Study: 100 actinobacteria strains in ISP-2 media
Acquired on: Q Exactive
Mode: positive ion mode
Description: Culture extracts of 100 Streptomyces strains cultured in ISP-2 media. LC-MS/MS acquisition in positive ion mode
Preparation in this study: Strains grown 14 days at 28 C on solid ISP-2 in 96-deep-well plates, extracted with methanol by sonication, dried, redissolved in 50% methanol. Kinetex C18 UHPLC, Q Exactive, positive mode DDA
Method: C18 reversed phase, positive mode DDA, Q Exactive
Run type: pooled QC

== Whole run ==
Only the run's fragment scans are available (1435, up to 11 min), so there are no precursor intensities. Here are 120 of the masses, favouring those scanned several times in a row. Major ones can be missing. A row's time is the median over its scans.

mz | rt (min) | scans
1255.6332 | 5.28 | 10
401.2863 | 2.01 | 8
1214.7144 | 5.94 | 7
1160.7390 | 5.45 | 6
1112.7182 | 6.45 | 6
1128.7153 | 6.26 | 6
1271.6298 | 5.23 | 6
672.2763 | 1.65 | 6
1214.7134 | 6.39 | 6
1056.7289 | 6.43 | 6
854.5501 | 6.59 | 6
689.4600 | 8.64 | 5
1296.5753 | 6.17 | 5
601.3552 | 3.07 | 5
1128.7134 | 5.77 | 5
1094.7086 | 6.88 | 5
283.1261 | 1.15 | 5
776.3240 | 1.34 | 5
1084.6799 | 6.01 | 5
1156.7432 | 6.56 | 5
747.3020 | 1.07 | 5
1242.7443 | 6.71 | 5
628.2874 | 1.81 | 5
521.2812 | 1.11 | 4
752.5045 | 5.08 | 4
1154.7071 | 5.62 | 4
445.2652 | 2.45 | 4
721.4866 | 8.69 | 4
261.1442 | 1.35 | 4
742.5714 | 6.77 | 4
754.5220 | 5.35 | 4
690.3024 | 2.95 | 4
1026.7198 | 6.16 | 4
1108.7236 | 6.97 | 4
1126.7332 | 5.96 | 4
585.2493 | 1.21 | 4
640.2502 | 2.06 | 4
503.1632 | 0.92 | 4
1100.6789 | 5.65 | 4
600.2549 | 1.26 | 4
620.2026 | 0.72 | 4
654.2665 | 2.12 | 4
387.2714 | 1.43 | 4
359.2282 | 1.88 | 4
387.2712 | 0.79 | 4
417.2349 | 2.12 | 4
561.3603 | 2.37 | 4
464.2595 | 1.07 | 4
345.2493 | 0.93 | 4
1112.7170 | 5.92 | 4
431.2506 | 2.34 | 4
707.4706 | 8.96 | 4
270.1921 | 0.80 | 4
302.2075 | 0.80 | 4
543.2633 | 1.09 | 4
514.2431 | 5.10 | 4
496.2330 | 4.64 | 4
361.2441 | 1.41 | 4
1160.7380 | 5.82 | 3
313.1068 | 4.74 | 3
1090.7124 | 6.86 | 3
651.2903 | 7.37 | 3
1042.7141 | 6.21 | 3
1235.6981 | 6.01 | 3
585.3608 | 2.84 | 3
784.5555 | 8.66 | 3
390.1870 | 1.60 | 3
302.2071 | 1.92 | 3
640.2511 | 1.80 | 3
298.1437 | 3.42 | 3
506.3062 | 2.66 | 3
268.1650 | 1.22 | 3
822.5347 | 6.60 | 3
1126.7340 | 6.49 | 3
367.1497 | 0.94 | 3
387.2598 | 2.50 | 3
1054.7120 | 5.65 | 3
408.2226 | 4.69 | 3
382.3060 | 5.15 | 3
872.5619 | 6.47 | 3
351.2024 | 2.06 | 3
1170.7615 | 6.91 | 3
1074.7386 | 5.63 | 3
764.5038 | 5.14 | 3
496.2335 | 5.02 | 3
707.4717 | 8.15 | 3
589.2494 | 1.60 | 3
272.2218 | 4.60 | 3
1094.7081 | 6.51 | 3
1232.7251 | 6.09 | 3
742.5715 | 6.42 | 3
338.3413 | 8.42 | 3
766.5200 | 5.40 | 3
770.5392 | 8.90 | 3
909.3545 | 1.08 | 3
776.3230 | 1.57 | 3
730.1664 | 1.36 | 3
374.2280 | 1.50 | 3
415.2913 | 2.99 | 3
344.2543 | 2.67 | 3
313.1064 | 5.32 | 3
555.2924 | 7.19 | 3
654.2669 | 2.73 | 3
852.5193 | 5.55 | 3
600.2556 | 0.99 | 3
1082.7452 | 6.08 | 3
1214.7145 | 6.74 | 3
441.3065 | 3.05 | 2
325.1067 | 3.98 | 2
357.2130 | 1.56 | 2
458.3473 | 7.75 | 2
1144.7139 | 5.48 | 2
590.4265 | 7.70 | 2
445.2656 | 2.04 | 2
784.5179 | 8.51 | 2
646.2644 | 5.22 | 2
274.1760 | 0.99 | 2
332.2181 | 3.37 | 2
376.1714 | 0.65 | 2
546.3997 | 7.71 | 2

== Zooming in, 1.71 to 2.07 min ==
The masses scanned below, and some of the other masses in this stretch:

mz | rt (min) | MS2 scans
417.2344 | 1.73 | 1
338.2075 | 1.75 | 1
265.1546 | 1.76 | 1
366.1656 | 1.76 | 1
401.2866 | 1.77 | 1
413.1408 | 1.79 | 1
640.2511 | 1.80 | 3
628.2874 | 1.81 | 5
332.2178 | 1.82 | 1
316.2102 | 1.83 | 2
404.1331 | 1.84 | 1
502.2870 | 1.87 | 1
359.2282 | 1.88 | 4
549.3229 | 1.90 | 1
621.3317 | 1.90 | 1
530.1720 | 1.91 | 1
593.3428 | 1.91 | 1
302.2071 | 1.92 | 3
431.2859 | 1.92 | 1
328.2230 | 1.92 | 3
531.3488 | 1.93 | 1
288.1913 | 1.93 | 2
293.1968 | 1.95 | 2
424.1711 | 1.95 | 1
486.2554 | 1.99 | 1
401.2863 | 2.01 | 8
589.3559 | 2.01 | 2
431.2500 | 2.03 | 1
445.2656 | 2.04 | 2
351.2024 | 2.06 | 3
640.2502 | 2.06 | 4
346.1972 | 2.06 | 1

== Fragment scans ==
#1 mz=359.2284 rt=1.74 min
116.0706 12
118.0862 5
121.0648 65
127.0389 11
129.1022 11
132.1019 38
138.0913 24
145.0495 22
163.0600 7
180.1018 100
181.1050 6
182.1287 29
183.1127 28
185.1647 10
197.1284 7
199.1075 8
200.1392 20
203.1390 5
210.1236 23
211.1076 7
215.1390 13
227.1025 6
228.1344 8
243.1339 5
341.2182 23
Ion C16H31N4O5+, likely [M+H]+ of C16H30N4O5; structure open. Estimated probability 0.98.
Peak formulas, by exact mass:
341.2182: C16H29N4O4+ (H2O lost)
243.1339: C11H19N2O4+
228.1344: C10H18N3O3+
227.1025: C10H15N2O4+
215.1390: C10H19N2O3+
211.1076: C10H15N2O3+
210.1236: C10H16N3O2+
203.1390: C9H19N2O3+
200.1392: C9H18N3O2+
199.1075: C9H15N2O3+
197.1284: C10H17N2O2+
185.1647: C10H21N2O+
183.1127: C9H15N2O2+
182.1287: C9H16N3O+
180.1018: C10H14NO2+
163.0600: C6H11O5+
145.0495: C6H9O4+
138.0913: C8H12NO+
132.1019: C6H14NO2+
129.1022: C6H13N2O+
127.0389: C6H7O3+
121.0648: C8H9O+
118.0862: C5H12NO2+
116.0706: C5H10NO2+

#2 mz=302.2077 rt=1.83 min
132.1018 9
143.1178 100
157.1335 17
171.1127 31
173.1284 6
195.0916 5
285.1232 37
Ion C14H28N3O4+, likely [M+H]+ of C14H27N3O4; structure open. Estimated probability 0.96.
Peak formulas, by exact mass:
173.1284: C8H17N2O2+
171.1127: C8H15N2O2+
157.1335: C8H17N2O+
143.1178: C7H15N2O+
132.1018: C6H14NO2+

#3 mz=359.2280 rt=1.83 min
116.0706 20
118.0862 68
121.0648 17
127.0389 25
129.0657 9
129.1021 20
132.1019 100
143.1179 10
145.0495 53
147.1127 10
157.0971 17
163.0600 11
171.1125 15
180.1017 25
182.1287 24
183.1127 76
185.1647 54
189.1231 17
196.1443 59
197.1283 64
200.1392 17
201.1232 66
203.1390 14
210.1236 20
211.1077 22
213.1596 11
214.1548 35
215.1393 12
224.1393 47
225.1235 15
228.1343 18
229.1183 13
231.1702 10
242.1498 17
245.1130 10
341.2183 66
Ion C16H31N4O5+, likely [M+H]+ of C16H30N4O5; structure open. Estimated probability 0.95.
Peak formulas, by exact mass:
341.2183: C16H29N4O4+ (H2O lost)
245.1130: C10H17N2O5+
242.1498: C11H20N3O3+
231.1702: C11H23N2O3+
229.1183: C10H17N2O4+
228.1343: C10H18N3O3+
225.1235: C11H17N2O3+
224.1393: C11H18N3O2+
215.1393: C10H19N2O3+
214.1548: C10H20N3O2+
213.1596: C11H21N2O2+
211.1077: C10H15N2O3+
210.1236: C10H16N3O2+
203.1390: C9H19N2O3+
201.1232: C9H17N2O3+
200.1392: C9H18N3O2+
197.1283: C10H17N2O2+
196.1443: C10H18N3O+
189.1231: C8H17N2O3+
185.1647: C10H21N2O+
183.1127: C9H15N2O2+
182.1287: C9H16N3O+
180.1017: C10H14NO2+
171.1125: C8H15N2O2+
163.0600: C6H11O5+
157.0971: C7H13N2O2+
147.1127: C6H15N2O2+
145.0495: C6H9O4+
143.1179: C7H15N2O+
132.1019: C6H14NO2+
129.1021: C6H13N2O+
129.0657: C5H9N2O2+
127.0389: C6H7O3+
121.0648: C8H9O+
118.0862: C5H12NO2+
116.0706: C5H10NO2+

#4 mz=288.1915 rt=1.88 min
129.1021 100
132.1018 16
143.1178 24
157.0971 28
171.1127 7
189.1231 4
Ion C13H26N3O4+, likely [M+H]+ of C13H25N3O4; structure open. Estimated probability 1.00. Class: Carboxylic acids and derivatives.
Peak formulas, by exact mass:
189.1231: C8H17N2O3+ (C5H9NO lost)
171.1127: C8H15N2O2+
157.0971: C7H13N2O2+
143.1178: C7H15N2O+
132.1018: C6H14NO2+
129.1021: C6H13N2O+

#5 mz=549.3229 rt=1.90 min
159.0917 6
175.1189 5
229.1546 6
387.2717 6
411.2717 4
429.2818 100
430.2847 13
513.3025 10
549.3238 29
Low-mass fragments fit 159.0917 C10H11N2+. Ranked ion formulas (unconfirmed): C23H45N6O9+, score 0.13.

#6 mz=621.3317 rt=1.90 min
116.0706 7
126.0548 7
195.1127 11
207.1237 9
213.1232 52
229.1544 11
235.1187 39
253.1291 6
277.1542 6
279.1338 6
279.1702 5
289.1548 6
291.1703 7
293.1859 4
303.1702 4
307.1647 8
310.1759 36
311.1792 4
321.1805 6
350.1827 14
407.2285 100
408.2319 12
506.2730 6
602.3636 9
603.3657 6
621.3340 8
Low-mass fragments fit 126.0548 C6H8NO2+, 116.0706 C5H10NO2+. Ranked ion formulas (unconfirmed): C31H49N4O7S+, score 0.13.

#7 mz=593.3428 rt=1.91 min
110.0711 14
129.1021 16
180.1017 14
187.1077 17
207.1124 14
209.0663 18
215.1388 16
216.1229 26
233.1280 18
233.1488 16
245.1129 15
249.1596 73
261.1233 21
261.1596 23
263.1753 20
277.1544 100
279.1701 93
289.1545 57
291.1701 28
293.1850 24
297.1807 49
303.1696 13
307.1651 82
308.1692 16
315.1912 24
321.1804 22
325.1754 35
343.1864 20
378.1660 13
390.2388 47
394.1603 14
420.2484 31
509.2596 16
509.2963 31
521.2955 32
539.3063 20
Ranked ion formulas (unconfirmed): C31H49N2O9+, score 0.64. If C31H49N2O9+: assigned product ions: 343.1864 C16H27N2O6+, 325.1754 C16H25N2O5+, 321.1804 C17H25N2O4+, 315.1912 C15H27N2O5+, 307.1651 C16H23N2O4+, 303.1696 C17H23N2O3+, 297.1807 C15H25N2O4+, 293.1850 C16H25N2O3+, 291.1701 C16H23N2O3+, 289.1545 C16H21N2O3+, 279.1701 C15H23N2O3+, 277.1544 C15H21N2O3+, 263.1753 C15H23N2O2+, 261.1596 C15H21N2O2+, 261.1233 C14H17N2O3+, 249.1596 C14H21N2O2+, 245.1129 C10H17N2O5+, 233.1488 C10H21N2O4+, 233.1280 C13H17N2O2+, 216.1229 C10H18NO4+, 215.1388 C10H19N2O3+, 209.0663 C7H13O7+, 207.1124 C11H15N2O2+, 187.1077 C8H15N2O3+, 180.1017 C10H14NO2+, 129.1021 C6H13N2O+.

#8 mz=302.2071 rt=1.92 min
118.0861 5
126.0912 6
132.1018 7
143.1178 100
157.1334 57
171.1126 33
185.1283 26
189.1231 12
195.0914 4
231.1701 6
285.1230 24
Ion C14H28N3O4+, likely [M+H]+ of C14H27N3O4; structure open. Estimated probability 1.00.
Peak formulas, by exact mass:
231.1701: C11H23N2O3+ (C3H5NO lost)
189.1231: C8H17N2O3+
185.1283: C9H17N2O2+
171.1126: C8H15N2O2+
157.1334: C8H17N2O+
143.1178: C7H15N2O+
132.1018: C6H14NO2+
126.0912: C7H12NO+
118.0861: C5H12NO2+

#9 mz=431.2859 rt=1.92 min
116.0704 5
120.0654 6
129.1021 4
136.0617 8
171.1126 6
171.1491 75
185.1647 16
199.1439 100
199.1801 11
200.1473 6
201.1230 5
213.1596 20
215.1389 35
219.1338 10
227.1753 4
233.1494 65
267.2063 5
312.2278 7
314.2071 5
Ion C20H39N4O6+, likely [M+H]+ of C20H38N4O6; structure open. Estimated probability 0.99.
Peak formulas, by exact mass:
314.2071: C15H28N3O4+
312.2278: C16H30N3O3+
267.2063: C15H27N2O2+
233.1494: C10H21N2O4+
227.1753: C12H23N2O2+
219.1338: C9H19N2O4+
215.1389: C10H19N2O3+
213.1596: C11H21N2O2+
201.1230: C9H17N2O3+
199.1801: C11H23N2O+
199.1439: C10H19N2O2+
185.1647: C10H21N2O+
171.1491: C9H19N2O+
171.1126: C8H15N2O2+
129.1021: C6H13N2O+
120.0654: C4H10NO3+
116.0704: C5H10NO2+

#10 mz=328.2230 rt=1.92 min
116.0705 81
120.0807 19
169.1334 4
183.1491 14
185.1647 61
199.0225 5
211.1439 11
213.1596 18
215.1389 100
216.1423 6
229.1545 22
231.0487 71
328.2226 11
[M+H]+ of C16H29N3O4; a weak lead is Ile-Val-Pro, CCC(C)C(N)C(=O)NC(C(=O)N1CCCC1C(=O)O)C(C)C or something close to it. Estimated probability 0.52. Class: Carboxylic acids and derivatives.
Ranked candidates for C16H29N3O4 [M+H]+:
Ile-Val-Pro, CCC(C)C(N)C(=O)NC(C(=O)N1CCCC1C(=O)O)C(C)C: 0.05
Leu-Val-Pro, CC(C)CC(N)C(=O)NC(C(=O)N1CCCC1C(=O)O)C(C)C: 0.05
Val-Leu-Pro, CC(C)CC(NC(=O)C(N)C(C)C)C(=O)N1CCCC1C(=O)O: 0.04
Val-Ile-Pro, CCC(C)C(NC(=O)C(N)C(C)C)C(=O)N1CCCC1C(=O)O: 0.03
none of these: 0.83
Peak formulas, by exact mass:
328.2226: C16H30N3O4+ precursor
229.1545: C11H21N2O3+ (C5H9NO lost)
215.1389: C10H19N2O3+
213.1596: C11H21N2O2+
211.1439: C11H19N2O2+
185.1647: C10H21N2O+
183.1491: C10H19N2O+
169.1334: C9H17N2O+
120.0807: C8H10N+
116.0705: C5H10NO2+

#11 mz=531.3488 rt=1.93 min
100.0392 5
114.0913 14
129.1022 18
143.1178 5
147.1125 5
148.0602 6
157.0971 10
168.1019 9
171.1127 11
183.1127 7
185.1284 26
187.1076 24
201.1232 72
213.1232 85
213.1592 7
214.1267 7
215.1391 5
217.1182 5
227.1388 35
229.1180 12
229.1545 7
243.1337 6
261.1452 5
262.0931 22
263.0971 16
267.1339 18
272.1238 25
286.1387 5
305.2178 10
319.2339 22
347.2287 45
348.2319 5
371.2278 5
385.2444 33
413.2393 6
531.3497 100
Ion C24H47N6O7+, likely [M+H]+ of C24H46N6O7; structure open. This scan alone may not settle the call. Estimated probability 0.81.
Peak formulas, by exact mass:
531.3497: C24H47N6O7+ precursor
413.2393: C19H33N4O6+
385.2444: C18H33N4O5+
371.2278: C17H31N4O5+
347.2287: C15H31N4O5+
319.2339: C14H31N4O4+
305.2178: C13H29N4O4+
286.1387: C12H20N3O5+
272.1238: C11H18N3O5+
267.1339: C13H19N2O4+
262.0931: C11H12N5O3+
243.1337: C11H19N2O4+
229.1545: C11H21N2O3+
229.1180: C10H17N2O4+
227.1388: C11H19N2O3+
217.1182: C9H17N2O4+
215.1391: C10H19N2O3+
213.1592: C11H21N2O2+
213.1232: C10H17N2O3+
201.1232: C9H17N2O3+
187.1076: C8H15N2O3+
185.1284: C9H17N2O2+
183.1127: C9H15N2O2+
171.1127: C8H15N2O2+
168.1019: C9H14NO2+
157.0971: C7H13N2O2+
148.0602: C5H10NO4+
147.1125: C6H15N2O2+
143.1178: C7H15N2O+
129.1022: C6H13N2O+
114.0913: C6H12NO+
100.0392: C4H6NO2+

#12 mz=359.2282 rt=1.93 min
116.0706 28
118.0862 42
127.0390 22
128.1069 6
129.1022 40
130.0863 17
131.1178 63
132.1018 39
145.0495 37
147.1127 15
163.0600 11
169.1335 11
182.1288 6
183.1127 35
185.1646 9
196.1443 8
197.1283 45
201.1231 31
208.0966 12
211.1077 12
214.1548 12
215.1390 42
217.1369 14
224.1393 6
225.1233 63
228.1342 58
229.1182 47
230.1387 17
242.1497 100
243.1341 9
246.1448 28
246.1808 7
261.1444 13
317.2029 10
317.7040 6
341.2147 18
Ion C16H31N4O5+, likely [M+H]+ of C16H30N4O5; structure open. Estimated probability 0.99.
Peak formulas, by exact mass:
261.1444: C11H21N2O5+ (C5H10N2 lost)
246.1808: C11H24N3O3+
246.1448: C10H20N3O4+
243.1341: C11H19N2O4+
242.1497: C11H20N3O3+
229.1182: C10H17N2O4+
228.1342: C10H18N3O3+
225.1233: C11H17N2O3+
224.1393: C11H18N3O2+
215.1390: C10H19N2O3+
214.1548: C10H20N3O2+
211.1077: C10H15N2O3+
201.1231: C9H17N2O3+
197.1283: C10H17N2O2+
196.1443: C10H18N3O+
185.1646: C10H21N2O+
183.1127: C9H15N2O2+
182.1288: C9H16N3O+
169.1335: C9H17N2O+
163.0600: C6H11O5+
147.1127: C6H15N2O2+
145.0495: C6H9O4+
132.1018: C6H14NO2+
131.1178: C6H15N2O+
130.0863: C6H12NO2+
129.1022: C6H13N2O+
128.1069: C7H14NO+
127.0390: C6H7O3+
118.0862: C5H12NO2+
116.0706: C5H10NO2+

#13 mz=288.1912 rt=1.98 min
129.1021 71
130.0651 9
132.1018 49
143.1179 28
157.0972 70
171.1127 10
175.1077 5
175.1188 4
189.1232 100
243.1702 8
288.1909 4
Ion C13H26N3O4+, likely [M+H]+ of C13H25N3O4; structure open. Estimated probability 1.00. Class: Polypeptides.
Ranked candidates for C13H25N3O4 [M+H]+:
Val-Gly-Ile, CCC(C)C(NC(=O)CNC(=O)C(N)C(C)C)C(=O)O: 0.16
Val-Gly-Leu, CC(C)CC(NC(=O)CNC(=O)C(N)C(C)C)C(=O)O: 0.04
none of these: 0.80
Peak formulas, by exact mass:
288.1909: C13H26N3O4+ precursor
243.1702: C12H23N2O3+ (CH3NO lost)
189.1232: C8H17N2O3+ (C5H9NO lost)
175.1077: C7H15N2O3+
171.1127: C8H15N2O2+
157.0972: C7H13N2O2+
143.1179: C7H15N2O+
132.1018: C6H14NO2+
130.0651: C9H8N+
129.1021: C6H13N2O+

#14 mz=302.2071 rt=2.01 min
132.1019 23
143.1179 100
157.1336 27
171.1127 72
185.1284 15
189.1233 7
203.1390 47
Ion C14H28N3O4+, likely [M+H]+ of C14H27N3O4; structure open. Estimated probability 0.99. Class: Polypeptides.
Ranked candidates for C14H27N3O4 [M+H]+:
Val-Ala-Ile, CCC(C)C(NC(=O)C(C)NC(=O)C(N)C(C)C)C(=O)O: 0.12
Val-Ala-Leu, CC(C)CC(NC(=O)C(C)NC(=O)C(N)C(C)C)C(=O)O: 0.09
none of these: 0.79
Peak formulas, by exact mass:
203.1390: C9H19N2O3+ (C5H9NO lost)
189.1233: C8H17N2O3+
185.1284: C9H17N2O2+
171.1127: C8H15N2O2+
157.1336: C8H17N2O+
143.1179: C7H15N2O+
132.1019: C6H14NO2+

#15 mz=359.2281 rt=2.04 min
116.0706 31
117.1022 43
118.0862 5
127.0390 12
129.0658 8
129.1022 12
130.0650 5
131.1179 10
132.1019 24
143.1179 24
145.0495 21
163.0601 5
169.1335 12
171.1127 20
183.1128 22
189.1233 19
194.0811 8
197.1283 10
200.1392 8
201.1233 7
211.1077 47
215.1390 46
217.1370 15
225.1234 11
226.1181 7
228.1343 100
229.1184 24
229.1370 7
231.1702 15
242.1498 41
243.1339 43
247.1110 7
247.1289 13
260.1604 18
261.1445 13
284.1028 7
Ion C16H31N4O5+, likely [M+H]+ of C16H30N4O5; structure open. Estimated probability 0.97.
Peak formulas, by exact mass:
261.1445: C11H21N2O5+ (C5H10N2 lost)
260.1604: C11H22N3O4+ (C5H9NO lost)
247.1289: C10H19N2O5+
243.1339: C11H19N2O4+
242.1498: C11H20N3O3+
231.1702: C11H23N2O3+
229.1184: C10H17N2O4+
228.1343: C10H18N3O3+
226.1181: C10H16N3O3+
225.1234: C11H17N2O3+
215.1390: C10H19N2O3+
211.1077: C10H15N2O3+
201.1233: C9H17N2O3+
200.1392: C9H18N3O2+
197.1283: C10H17N2O2+
194.0811: C10H12NO3+
189.1233: C8H17N2O3+
183.1128: C9H15N2O2+
171.1127: C8H15N2O2+
169.1335: C9H17N2O+
163.0601: C6H11O5+
145.0495: C6H9O4+
143.1179: C7H15N2O+
132.1019: C6H14NO2+
131.1179: C6H15N2O+
130.0650: C9H8N+
129.1022: C6H13N2O+
129.0658: C5H9N2O2+
127.0390: C6H7O3+
118.0862: C5H12NO2+
117.1022: C5H13N2O+
116.0706: C5H10NO2+

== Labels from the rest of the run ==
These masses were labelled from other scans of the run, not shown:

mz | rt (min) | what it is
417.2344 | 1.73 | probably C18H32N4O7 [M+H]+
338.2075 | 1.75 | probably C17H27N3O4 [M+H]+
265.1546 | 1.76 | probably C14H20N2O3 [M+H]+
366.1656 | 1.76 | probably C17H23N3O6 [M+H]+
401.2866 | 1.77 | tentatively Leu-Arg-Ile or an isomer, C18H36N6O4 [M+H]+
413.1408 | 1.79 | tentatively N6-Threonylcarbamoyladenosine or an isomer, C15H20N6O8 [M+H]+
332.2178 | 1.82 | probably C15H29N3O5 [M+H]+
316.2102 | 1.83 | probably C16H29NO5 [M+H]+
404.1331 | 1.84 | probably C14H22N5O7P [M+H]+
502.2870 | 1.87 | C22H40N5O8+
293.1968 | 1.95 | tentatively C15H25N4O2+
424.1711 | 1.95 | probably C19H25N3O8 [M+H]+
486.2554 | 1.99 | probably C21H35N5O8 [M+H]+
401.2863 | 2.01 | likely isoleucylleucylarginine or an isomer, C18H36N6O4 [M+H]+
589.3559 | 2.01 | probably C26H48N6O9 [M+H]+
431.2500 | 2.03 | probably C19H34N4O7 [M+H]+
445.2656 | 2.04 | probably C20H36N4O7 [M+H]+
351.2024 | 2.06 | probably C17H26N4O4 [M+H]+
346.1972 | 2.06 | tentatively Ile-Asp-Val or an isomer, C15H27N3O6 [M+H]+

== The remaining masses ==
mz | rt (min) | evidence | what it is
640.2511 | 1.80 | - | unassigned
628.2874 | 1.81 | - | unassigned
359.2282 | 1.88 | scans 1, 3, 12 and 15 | probably C16H30N4O5 [M+H]+
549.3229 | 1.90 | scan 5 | unassigned
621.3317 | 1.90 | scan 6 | unassigned
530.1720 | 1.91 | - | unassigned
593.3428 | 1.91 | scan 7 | unassigned
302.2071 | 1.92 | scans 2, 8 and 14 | probably C14H27N3O4 [M+H]+
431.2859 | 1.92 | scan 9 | probably C20H38N4O6 [M+H]+
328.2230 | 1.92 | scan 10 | tentatively Ile-Val-Pro or an isomer, C16H29N3O4 [M+H]+
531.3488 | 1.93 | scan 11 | probably C24H46N6O7 [M+H]+
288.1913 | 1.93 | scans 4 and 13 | probably C13H25N3O4 [M+H]+
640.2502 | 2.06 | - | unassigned